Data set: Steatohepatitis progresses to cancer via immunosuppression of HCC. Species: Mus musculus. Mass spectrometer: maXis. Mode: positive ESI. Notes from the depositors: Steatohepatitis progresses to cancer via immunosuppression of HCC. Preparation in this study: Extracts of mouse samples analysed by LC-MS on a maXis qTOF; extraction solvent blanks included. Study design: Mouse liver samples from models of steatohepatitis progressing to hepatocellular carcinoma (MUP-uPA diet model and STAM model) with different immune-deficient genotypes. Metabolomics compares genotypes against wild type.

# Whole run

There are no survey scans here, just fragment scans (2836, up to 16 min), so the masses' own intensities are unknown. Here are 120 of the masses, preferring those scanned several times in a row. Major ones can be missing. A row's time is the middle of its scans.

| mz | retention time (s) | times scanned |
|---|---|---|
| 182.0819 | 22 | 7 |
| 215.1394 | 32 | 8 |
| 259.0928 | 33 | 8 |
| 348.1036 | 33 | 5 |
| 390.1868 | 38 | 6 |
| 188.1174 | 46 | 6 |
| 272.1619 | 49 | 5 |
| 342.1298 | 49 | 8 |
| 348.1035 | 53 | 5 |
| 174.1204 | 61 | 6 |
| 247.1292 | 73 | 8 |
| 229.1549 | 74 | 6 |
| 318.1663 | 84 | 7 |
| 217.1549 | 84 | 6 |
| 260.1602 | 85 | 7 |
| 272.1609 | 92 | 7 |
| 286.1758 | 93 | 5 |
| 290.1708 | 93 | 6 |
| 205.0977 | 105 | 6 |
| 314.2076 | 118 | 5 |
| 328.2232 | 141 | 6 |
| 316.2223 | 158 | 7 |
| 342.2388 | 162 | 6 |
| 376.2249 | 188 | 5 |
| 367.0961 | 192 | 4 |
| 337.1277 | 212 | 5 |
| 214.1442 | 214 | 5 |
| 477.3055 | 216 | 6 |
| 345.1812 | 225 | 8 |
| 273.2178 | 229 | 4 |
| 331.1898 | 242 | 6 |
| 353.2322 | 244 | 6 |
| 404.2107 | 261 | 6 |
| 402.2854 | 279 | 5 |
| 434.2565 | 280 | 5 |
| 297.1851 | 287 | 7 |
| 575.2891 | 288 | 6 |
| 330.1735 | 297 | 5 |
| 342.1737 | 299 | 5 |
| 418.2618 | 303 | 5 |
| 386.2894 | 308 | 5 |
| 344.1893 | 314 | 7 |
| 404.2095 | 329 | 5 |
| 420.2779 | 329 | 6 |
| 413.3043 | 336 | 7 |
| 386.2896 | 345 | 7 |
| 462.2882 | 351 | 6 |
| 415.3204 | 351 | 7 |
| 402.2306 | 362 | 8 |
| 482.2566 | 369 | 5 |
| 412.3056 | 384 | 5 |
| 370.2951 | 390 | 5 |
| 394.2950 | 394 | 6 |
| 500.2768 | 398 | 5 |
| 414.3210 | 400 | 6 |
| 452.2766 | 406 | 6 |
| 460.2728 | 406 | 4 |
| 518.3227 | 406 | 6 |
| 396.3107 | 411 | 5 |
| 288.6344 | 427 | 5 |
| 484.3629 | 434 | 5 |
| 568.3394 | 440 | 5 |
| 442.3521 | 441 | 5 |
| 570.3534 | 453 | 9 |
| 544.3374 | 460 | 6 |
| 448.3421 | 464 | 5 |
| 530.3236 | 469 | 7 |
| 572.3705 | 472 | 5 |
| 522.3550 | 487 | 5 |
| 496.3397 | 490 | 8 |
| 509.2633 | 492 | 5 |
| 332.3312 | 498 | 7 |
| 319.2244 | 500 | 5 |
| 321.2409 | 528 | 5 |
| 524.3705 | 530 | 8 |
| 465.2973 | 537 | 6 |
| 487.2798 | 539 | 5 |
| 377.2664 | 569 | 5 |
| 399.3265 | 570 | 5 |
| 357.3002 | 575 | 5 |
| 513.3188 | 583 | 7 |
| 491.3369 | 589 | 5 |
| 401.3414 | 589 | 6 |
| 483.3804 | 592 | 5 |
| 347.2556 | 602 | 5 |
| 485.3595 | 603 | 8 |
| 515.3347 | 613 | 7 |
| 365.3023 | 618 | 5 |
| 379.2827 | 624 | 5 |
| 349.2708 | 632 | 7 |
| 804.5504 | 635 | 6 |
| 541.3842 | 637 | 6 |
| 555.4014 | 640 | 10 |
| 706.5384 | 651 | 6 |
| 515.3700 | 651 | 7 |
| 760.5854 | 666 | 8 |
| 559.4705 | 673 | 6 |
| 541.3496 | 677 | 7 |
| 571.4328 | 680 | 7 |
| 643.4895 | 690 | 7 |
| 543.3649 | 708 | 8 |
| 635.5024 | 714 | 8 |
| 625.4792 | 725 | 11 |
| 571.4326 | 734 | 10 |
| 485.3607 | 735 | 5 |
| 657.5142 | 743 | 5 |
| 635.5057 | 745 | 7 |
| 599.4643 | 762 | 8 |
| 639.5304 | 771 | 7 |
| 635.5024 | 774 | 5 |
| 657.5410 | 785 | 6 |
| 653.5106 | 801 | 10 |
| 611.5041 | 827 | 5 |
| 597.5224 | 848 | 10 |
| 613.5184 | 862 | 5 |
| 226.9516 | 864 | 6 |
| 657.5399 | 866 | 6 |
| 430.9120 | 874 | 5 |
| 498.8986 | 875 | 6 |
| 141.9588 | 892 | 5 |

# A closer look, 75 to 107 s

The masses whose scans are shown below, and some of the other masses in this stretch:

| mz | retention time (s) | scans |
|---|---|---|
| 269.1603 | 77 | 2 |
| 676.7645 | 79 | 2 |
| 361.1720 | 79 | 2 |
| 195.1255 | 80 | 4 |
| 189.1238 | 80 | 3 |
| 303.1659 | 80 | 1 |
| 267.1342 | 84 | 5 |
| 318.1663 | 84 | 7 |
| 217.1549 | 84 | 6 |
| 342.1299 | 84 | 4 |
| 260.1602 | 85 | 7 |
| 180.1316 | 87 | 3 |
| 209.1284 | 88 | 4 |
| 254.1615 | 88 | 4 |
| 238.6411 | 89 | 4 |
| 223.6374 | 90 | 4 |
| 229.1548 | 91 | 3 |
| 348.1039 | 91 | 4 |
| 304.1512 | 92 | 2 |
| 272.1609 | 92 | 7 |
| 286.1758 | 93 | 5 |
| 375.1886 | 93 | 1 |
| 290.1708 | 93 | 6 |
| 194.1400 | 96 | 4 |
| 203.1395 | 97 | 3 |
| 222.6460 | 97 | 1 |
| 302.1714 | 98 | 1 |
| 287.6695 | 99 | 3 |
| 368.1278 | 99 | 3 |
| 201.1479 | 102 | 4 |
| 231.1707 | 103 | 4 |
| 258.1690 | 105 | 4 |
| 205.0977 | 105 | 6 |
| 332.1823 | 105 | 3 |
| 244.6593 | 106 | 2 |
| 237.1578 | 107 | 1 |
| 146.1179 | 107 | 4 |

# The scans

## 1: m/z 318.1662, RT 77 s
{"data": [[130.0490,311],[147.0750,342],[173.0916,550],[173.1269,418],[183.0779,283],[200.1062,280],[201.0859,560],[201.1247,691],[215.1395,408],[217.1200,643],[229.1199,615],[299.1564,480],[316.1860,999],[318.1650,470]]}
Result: Tentative composition C13H24N3O6+. A better scan would help confirm this.

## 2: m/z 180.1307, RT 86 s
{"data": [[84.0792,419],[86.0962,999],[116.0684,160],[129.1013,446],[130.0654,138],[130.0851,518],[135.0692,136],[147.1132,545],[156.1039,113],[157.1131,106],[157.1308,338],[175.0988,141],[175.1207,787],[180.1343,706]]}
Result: No annotation.

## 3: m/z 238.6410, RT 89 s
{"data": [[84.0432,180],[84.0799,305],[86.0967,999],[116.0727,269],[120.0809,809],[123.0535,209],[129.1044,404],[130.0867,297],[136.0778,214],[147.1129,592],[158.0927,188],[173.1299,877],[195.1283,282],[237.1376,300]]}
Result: No confident match or formula.

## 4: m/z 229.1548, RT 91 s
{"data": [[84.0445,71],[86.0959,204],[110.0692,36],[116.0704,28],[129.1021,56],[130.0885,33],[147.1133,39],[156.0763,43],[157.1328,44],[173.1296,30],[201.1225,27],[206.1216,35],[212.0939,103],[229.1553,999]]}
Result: Likely formula C11H20N2O3 ([M+H]+, ion C11H21N2O3+). Estimated probability 0.76. Likely class: Carboxylic acids and derivatives.
Peak assignments:
84.0445 C4H6NO+
86.0959 C5H12N+
116.0704 C5H10NO2+
129.1021 C6H13N2O+
147.1133 C6H15N2O2+
157.1328 C8H17N2O+
201.1225 C9H17N2O3+
229.1553 precursor

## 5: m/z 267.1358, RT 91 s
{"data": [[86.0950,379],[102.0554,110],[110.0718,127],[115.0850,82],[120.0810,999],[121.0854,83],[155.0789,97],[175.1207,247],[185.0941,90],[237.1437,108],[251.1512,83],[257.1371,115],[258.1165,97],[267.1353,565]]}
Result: Low-mass fragments fit 120.0810 C8H10N+, 102.0554 C4H8NO2+. Commonly read as 120.0810 (phenylalanine immonium), though other structures fit.

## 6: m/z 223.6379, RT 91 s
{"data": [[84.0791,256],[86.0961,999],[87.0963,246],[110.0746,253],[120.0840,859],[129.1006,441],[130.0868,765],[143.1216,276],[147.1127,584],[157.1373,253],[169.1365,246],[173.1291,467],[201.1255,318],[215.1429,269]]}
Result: Unknown.

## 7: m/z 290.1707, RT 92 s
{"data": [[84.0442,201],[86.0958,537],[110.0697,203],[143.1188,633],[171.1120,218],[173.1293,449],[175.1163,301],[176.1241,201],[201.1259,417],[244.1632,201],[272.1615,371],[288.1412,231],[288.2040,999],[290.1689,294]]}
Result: Tentative composition C12H24N3O5+.

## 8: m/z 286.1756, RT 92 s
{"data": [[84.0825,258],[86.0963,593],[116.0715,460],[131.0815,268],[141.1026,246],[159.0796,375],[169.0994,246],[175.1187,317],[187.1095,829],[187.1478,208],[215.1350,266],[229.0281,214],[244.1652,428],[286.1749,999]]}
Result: Tentative composition C13H24N3O4+. Estimated probability 0.60.
Ranked candidates for C13H23N3O4 [M+H]+:
CC(C)CC(N)C(=O)NCC(=O)N1CCCC1C(=O)O, p=8%
Ile-Gly-Pro, CCC(C)C(N)C(=O)NCC(=O)N1CCCC1C(=O)O, p=4%
Gly-Leu-Pro, CC(C)CC(NC(=O)CN)C(=O)N1CCCC1C(=O)O, p=3%
other, p=85%
Peak assignments:
86.0963 C5H12N+
116.0715 C5H10NO2+
131.0815 C5H11N2O2+
141.1026 C7H13N2O+
159.0796 C11H11O+
187.1095 C11H13N3+•
244.1652 C11H22N3O3+
286.1749 precursor

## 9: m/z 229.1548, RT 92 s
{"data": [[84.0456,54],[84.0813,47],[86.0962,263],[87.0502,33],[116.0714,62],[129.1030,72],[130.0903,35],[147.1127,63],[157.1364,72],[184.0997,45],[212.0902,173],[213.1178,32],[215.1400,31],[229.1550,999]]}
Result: Likely formula C11H20N2O3 ([M+H]+, ion C11H21N2O3+). Estimated probability 0.81. Likely class: Carboxylic acids and derivatives.
Peak assignments:
84.0813 C5H10N+
86.0962 C5H12N+
116.0714 C5H10NO2+
129.1030 C6H13N2O+
147.1127 C6H15N2O2+
215.1400 C10H19N2O3+
229.1550 precursor

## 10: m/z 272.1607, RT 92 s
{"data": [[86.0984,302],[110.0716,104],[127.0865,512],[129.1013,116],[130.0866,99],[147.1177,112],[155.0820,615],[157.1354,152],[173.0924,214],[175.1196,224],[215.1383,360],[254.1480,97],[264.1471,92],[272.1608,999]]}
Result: Tentative composition C12H22N3O4+. Estimated probability 0.59.
Ranked candidates for C12H21N3O4 [M+H]+:
Gly-Pro-Val, CC(C)C(NC(=O)C1CCCN1C(=O)CN)C(=O)O, p=10%
CC(C)C1OC(=O)C(CCN)N(C)C(=O)CNC1=O (in silico), p=4%
other, p=86%
Peak assignments:
110.0716 C5H8N3+
127.0865 C6H11N2O+
129.1013 C6H13N2O+
130.0866 C6H12NO2+
147.1177 C11H15+
155.0820 C7H11N2O2+
173.0924 C7H13N2O3+
215.1383 C10H19N2O3+
272.1608 precursor

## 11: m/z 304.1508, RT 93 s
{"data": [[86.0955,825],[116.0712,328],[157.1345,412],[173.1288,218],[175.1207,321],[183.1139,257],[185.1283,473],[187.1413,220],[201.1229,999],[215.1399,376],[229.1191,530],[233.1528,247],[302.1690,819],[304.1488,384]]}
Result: Tentative composition C12H22N3O6+. Estimated probability 0.57.
Ranked candidates for C12H21N3O6 [M+H]+:
Asp-Leu-Gly, CC(C)CC(NC(=O)C(N)CC(=O)O)C(=O)NCC(=O)O, p=15%
Asp-Ile-Gly, CCC(C)C(NC(=O)C(N)CC(=O)O)C(=O)NCC(=O)O, p=4%
other, p=81%
Peak assignments:
86.0955 C5H12N+
116.0712 C5H10NO2+
157.1345 C8H17N2O+
173.1288 C8H17N2O2+
185.1283 C9H17N2O2+
201.1229 C9H17N2O3+
215.1399 C10H19N2O3+
229.1191 C10H17N2O4+
304.1488 precursor

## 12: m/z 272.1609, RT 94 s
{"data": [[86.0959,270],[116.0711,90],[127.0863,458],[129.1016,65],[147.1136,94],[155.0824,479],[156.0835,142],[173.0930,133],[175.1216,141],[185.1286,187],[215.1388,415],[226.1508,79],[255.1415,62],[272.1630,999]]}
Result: Low-mass fragments fit 116.0711 C5H10NO2+, 86.0959 C5H12N+. Commonly read as 86.0959 (leucine or isoleucine immonium), though other structures fit.

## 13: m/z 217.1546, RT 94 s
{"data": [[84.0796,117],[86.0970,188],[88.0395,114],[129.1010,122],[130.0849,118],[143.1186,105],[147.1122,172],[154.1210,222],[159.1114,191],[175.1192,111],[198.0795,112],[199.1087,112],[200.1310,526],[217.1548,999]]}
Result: Likely formula C10H20N2O3 ([M+H]+, ion C10H21N2O3+).

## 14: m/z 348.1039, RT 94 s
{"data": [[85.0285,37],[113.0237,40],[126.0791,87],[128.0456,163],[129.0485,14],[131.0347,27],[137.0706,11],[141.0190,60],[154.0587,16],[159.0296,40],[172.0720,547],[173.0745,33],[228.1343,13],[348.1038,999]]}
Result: [M+H]+ of C12H17N3O9; probably Cc1ncc([N+](=O)[O-])n1CCOC1OC(C(=O)O)C(O)C(O)C1O or a near isomer. Estimated probability 0.76. Likely class: Organooxygen compounds.
Peak assignments:
85.0285 C4H5O2+
113.0237 C5H5O3+
128.0456 C4H6N3O2+
131.0347 C5H7O4+
141.0190 C6H5O4+
159.0296 C6H7O5+
172.0720 C6H10N3O3+
348.1038 precursor

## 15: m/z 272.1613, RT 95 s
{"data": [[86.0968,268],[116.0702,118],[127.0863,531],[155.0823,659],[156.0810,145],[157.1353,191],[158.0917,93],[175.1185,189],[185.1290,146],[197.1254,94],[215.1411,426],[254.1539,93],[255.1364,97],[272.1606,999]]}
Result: Likely formula C12H21N3O4 ([M+H]+, ion C12H22N3O4+). A better scan would help confirm this. Estimated probability 0.74.
Peak assignments:
86.0968 C5H12N+
116.0702 C5H10NO2+
127.0863 C6H11N2O+
155.0823 C7H11N2O2+
156.0810 C11H10N+
158.0917 C6H12N3O2+
185.1290 C9H17N2O2+
272.1606 precursor

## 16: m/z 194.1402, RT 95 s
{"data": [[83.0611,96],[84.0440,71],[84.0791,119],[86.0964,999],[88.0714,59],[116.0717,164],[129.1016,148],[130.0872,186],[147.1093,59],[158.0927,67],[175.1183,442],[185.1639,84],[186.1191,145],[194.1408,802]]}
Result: Low-mass fragments fit 86.0964 C5H12N+, 83.0611 C4H7N2+. Commonly read as 86.0964 (leucine or isoleucine immonium), though other structures fit.

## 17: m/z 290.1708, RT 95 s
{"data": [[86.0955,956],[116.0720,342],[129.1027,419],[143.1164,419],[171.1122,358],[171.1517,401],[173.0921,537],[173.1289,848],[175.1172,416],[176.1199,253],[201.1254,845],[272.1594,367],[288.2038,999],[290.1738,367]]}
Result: Likely formula C12H23N3O5 ([M+H]+, ion C12H24N3O5+). A better scan would help confirm this. Estimated probability 0.91.
Peak assignments:
86.0955 C5H12N+
129.1027 C6H13N2O+
171.1122 C8H15N2O2+
173.0921 C7H13N2O3+
173.1289 C8H17N2O2+
201.1254 C12H15N3+•
272.1594 C12H22N3O4+
290.1738 precursor

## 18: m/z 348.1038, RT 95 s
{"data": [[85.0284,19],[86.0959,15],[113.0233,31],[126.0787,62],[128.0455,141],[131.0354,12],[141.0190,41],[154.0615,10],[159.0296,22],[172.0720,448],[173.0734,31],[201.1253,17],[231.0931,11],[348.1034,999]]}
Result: [M+H]+ of C12H17N3O9; probably Cc1ncc([N+](=O)[O-])n1CCOC1OC(C(=O)O)C(O)C(O)C1O or a near isomer. Estimated probability 0.76. Likely class: Organooxygen compounds.
Peak assignments:
85.0284 C4H5O2+
113.0233 C5H5O3+
128.0455 C4H6N3O2+
141.0190 C6H5O4+
159.0296 C6H7O5+
172.0720 C6H10N3O3+
348.1034 precursor

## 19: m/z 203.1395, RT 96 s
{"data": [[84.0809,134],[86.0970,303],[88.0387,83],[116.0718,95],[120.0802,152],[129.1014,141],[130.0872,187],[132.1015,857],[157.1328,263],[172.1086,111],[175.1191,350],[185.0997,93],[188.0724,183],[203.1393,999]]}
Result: Likely formula C9H18N2O3 ([M+H]+, ion C9H19N2O3+). Estimated probability 0.85. Likely class: Carboxylic acids and derivatives.
Ranked candidates for C9H18N2O3 [M+H]+:
Ala-Leu, CC(C)CC(NC(=O)C(C)N)C(=O)O, p=26%
Ala-Ile, CCC(C)C(NC(=O)C(C)N)C(=O)O, p=18%
other, p=56%
Peak assignments:
84.0809 C5H10N+
86.0970 C5H12N+
88.0387 C3H6NO2+
120.0802 C8H10N+
129.1014 C6H13N2O+
130.0872 C6H12NO2+
132.1015 C6H14NO2+
157.1328 C8H17N2O+
203.1393 precursor

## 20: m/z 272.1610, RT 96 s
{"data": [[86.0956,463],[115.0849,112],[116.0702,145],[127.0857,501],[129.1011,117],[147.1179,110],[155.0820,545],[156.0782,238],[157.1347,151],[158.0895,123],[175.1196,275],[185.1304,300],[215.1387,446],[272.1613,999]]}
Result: Elutes with scan 17, and the two masses fit one molecule, C12H23N3O5, as [M+H]+ there and [M+H-H2O]+ here. So this ion is probably C12H22N3O4+.
Ranked candidates for C12H21N3O4 [M+H]+:
Gly-Pro-Val, CC(C)C(NC(=O)C1CCCN1C(=O)CN)C(=O)O, p=15%
other, p=85%
Peak assignments:
86.0956 C5H12N+
116.0702 C5H10NO2+
127.0857 C6H11N2O+
155.0820 C7H11N2O2+
215.1387 C10H19N2O3+
272.1613 precursor

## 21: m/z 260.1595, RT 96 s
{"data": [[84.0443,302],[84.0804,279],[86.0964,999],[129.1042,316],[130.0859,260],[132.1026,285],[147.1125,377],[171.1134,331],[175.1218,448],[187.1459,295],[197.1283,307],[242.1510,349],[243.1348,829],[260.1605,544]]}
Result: Likely formula C11H21N3O4 ([M+H]+, ion C11H22N3O4+). Estimated probability 0.85.
Peak assignments:
84.0443 C4H6NO+
84.0804 C5H10N+
86.0964 C5H12N+
130.0859 C6H12NO2+
132.1026 C6H14NO2+
147.1125 C6H15N2O2+
171.1134 C8H15N2O2+
197.1283 C10H17N2O2+
242.1510 C11H20N3O3+
243.1348 C11H19N2O4+
260.1605 precursor

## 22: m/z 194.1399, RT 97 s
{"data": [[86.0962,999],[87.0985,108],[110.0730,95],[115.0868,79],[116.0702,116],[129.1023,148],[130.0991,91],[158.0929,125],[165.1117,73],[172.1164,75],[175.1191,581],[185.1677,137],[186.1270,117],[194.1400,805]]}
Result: Low-mass fragments fit 129.1023 C6H13N2O+, 115.0868 C5H11N2O+, 86.0962 C5H12N+. Commonly read as 86.0962 (leucine or isoleucine immonium), though other structures fit.

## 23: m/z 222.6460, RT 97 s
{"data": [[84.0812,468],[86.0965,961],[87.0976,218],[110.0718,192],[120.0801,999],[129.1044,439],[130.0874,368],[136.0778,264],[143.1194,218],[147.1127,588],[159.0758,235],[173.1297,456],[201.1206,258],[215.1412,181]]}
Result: No annotation.

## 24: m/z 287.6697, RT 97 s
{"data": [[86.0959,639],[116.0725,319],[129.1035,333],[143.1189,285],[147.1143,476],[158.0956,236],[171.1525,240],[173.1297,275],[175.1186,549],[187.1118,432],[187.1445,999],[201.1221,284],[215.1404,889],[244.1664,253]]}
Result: Low-mass fragments fit 86.0959 C5H12N+. Commonly read as 86.0959 (leucine or isoleucine immonium), though other structures fit.

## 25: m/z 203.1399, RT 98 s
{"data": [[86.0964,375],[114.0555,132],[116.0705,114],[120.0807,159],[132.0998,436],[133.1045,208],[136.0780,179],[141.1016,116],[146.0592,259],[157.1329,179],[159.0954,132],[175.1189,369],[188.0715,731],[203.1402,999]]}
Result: The ion is C9H19N2O3+. A better scan would help confirm this.

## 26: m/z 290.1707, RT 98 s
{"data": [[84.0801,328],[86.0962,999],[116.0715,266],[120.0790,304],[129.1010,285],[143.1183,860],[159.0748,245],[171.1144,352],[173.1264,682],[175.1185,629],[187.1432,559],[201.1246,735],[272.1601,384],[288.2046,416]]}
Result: Likely formula C12H23N3O5 ([M+H]+, ion C12H24N3O5+).

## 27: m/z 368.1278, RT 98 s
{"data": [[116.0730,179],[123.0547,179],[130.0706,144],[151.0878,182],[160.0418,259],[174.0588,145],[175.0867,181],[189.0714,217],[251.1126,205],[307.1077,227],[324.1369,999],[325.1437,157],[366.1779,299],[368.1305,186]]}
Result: Likely formula C16H21N3O5S ([M+H]+, ion C16H22N3O5S+). Estimated probability 0.91. Likely class: Carboxylic acids and derivatives. A better scan would help confirm this.
Ranked candidates for C16H21N3O5S [M+H]+:
CC1(C)SC(C(NC(=O)C(N)c2ccccc2)C(=O)O)NC1C(=O)O, p=46%
other, p=54%
Peak assignments:
123.0547 C6H7N2O+
160.0418 C6H10NO2S+
174.0588 C7H12NO2S+
175.0867 C10H11N2O+
324.1369 C15H22N3O3S+
368.1305 precursor

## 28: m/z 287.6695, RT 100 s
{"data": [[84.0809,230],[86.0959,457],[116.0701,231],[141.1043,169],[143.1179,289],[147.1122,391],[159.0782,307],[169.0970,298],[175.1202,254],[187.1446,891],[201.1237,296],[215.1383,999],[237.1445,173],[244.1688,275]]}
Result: Low-mass fragments fit 86.0959 C5H12N+, 84.0809 C5H10N+. Commonly read as 86.0959 (leucine or isoleucine immonium), 84.0809 (lysine or pipecolate immonium), though other structures fit.

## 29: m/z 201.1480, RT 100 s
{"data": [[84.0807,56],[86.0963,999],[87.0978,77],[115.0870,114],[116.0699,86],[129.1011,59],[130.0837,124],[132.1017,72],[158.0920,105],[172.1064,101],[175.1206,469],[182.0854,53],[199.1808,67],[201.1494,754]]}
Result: Low-mass fragments fit 158.0920 C6H12N3O2+.

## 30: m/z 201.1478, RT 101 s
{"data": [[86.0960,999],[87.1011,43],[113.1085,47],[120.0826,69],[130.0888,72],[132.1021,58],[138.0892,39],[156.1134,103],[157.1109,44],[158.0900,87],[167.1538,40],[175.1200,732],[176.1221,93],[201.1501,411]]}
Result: Low-mass fragments fit 132.1021 C6H14NO2+.

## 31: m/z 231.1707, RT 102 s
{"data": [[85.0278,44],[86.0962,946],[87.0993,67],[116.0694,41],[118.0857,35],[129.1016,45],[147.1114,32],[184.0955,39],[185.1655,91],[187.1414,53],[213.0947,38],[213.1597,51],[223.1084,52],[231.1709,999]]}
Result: Likely formula C11H22N2O3 ([M+H]+, ion C11H23N2O3+). Estimated probability 0.97.
Ranked candidates for C11H22N2O3 [M+H]+:
CCCCNCC(=O)NC(C(=O)O)C(C)C, p=6%
Leucylvaline, CC(C)CC(N)C(=O)NC(C(=O)O)C(C)C, p=4%
other, p=90%
Peak assignments:
85.0278 C4H5O2+
86.0962 C5H12N+
129.1016 C6H13N2O+
185.1655 C10H21N2O+
213.1597 C11H21N2O2+
231.1709 precursor

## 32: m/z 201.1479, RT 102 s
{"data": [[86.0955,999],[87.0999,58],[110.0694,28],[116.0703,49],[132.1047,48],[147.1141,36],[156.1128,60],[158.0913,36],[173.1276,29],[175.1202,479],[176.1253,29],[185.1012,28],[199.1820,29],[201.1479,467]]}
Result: Low-mass fragments fit 156.1128 C7H14N3O+.

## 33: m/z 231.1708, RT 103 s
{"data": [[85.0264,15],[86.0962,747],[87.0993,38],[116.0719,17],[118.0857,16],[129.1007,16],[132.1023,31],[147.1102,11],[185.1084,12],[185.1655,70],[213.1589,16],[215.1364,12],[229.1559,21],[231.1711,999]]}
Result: Likely formula C11H22N2O3 ([M+H]+, ion C11H23N2O3+). Estimated probability 0.98. Likely class: Carboxylic acids and derivatives.
Peak assignments:
86.0962 C5H12N+
132.1023 C6H14NO2+
185.1655 C10H21N2O+
231.1711 precursor

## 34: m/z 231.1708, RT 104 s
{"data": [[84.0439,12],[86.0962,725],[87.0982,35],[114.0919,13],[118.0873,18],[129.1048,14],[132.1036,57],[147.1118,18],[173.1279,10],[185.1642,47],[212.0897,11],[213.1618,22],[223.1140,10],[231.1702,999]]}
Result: Tentatively H-Ile-Val-OH, CCC(C)C(N)C(=O)NC(C(=O)O)C(C)C or a related isomer (C11H22N2O3, [M+H]+). Estimated probability 0.50.
Peak assignments:
86.0962 C5H12N+
185.1642 C10H21N2O+
231.1702 precursor

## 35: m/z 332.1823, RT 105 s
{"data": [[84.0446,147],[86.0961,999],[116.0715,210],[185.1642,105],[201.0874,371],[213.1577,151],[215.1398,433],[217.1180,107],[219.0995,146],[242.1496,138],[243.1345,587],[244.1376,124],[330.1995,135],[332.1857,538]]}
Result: Low-mass fragments fit 86.0961 C5H12N+, 84.0446 C4H6NO+. Commonly read as 86.0961 (leucine or isoleucine immonium), though other structures fit. Candidate ion formulas, none certain: C14H26N3O6+, score 0.09.

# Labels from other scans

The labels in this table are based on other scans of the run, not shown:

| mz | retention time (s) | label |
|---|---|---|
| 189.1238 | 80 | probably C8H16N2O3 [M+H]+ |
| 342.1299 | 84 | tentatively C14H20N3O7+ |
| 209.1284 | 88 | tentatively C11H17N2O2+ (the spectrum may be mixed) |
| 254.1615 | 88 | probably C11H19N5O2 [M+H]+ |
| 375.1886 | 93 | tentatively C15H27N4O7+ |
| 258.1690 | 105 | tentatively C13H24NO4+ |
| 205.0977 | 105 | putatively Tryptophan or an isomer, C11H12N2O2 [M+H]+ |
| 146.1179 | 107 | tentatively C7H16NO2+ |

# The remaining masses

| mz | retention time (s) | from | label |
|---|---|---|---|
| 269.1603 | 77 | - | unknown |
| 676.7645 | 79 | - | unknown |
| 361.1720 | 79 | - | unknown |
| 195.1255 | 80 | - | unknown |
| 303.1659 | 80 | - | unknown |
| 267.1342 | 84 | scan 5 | unknown |
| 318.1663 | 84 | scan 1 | tentatively C13H24N3O6+ |
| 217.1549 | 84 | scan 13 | probably C10H20N2O3 [M+H]+ |
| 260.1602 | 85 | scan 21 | probably C11H21N3O4 [M+H]+ |
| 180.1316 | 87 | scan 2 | unknown |
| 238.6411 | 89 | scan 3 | unknown |
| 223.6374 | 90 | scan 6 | unknown |
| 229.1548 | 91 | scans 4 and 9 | probably C11H20N2O3 [M+H]+ |
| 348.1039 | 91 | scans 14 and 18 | likely Cc1ncc([N+](=O)[O-])n1CCOC1OC(C(=O)O)C(O)C(O)C1O or an isomer, C12H17N3O9 [M+H]+ |
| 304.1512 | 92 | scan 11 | tentatively C12H22N3O6+ |
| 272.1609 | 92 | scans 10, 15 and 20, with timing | probably [M+H-H2O]+ of the molecule that gives 290.1708 (C12H23N3O5) |
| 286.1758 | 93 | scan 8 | tentatively C13H24N3O4+ |
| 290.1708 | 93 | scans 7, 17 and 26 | probably C12H23N3O5 [M+H]+ |
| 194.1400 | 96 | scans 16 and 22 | unknown |
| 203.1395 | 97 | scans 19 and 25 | probably C9H18N2O3 [M+H]+ |
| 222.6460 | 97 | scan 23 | unknown |
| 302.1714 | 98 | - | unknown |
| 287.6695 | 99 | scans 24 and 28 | unknown |
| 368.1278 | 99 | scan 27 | probably C16H21N3O5S [M+H]+ |
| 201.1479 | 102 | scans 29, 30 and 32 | unknown |
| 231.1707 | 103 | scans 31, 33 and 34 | tentatively H-Ile-Val-OH or an isomer, C11H22N2O3 [M+H]+ |
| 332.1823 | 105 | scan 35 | unknown |
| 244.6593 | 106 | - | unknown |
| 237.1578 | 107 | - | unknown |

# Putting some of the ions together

- At 93 s, 2 masses probably come from one molecule, C12H23N3O5: 290.1708 [M+H]+ and 272.1609 [M+H-H2O]+.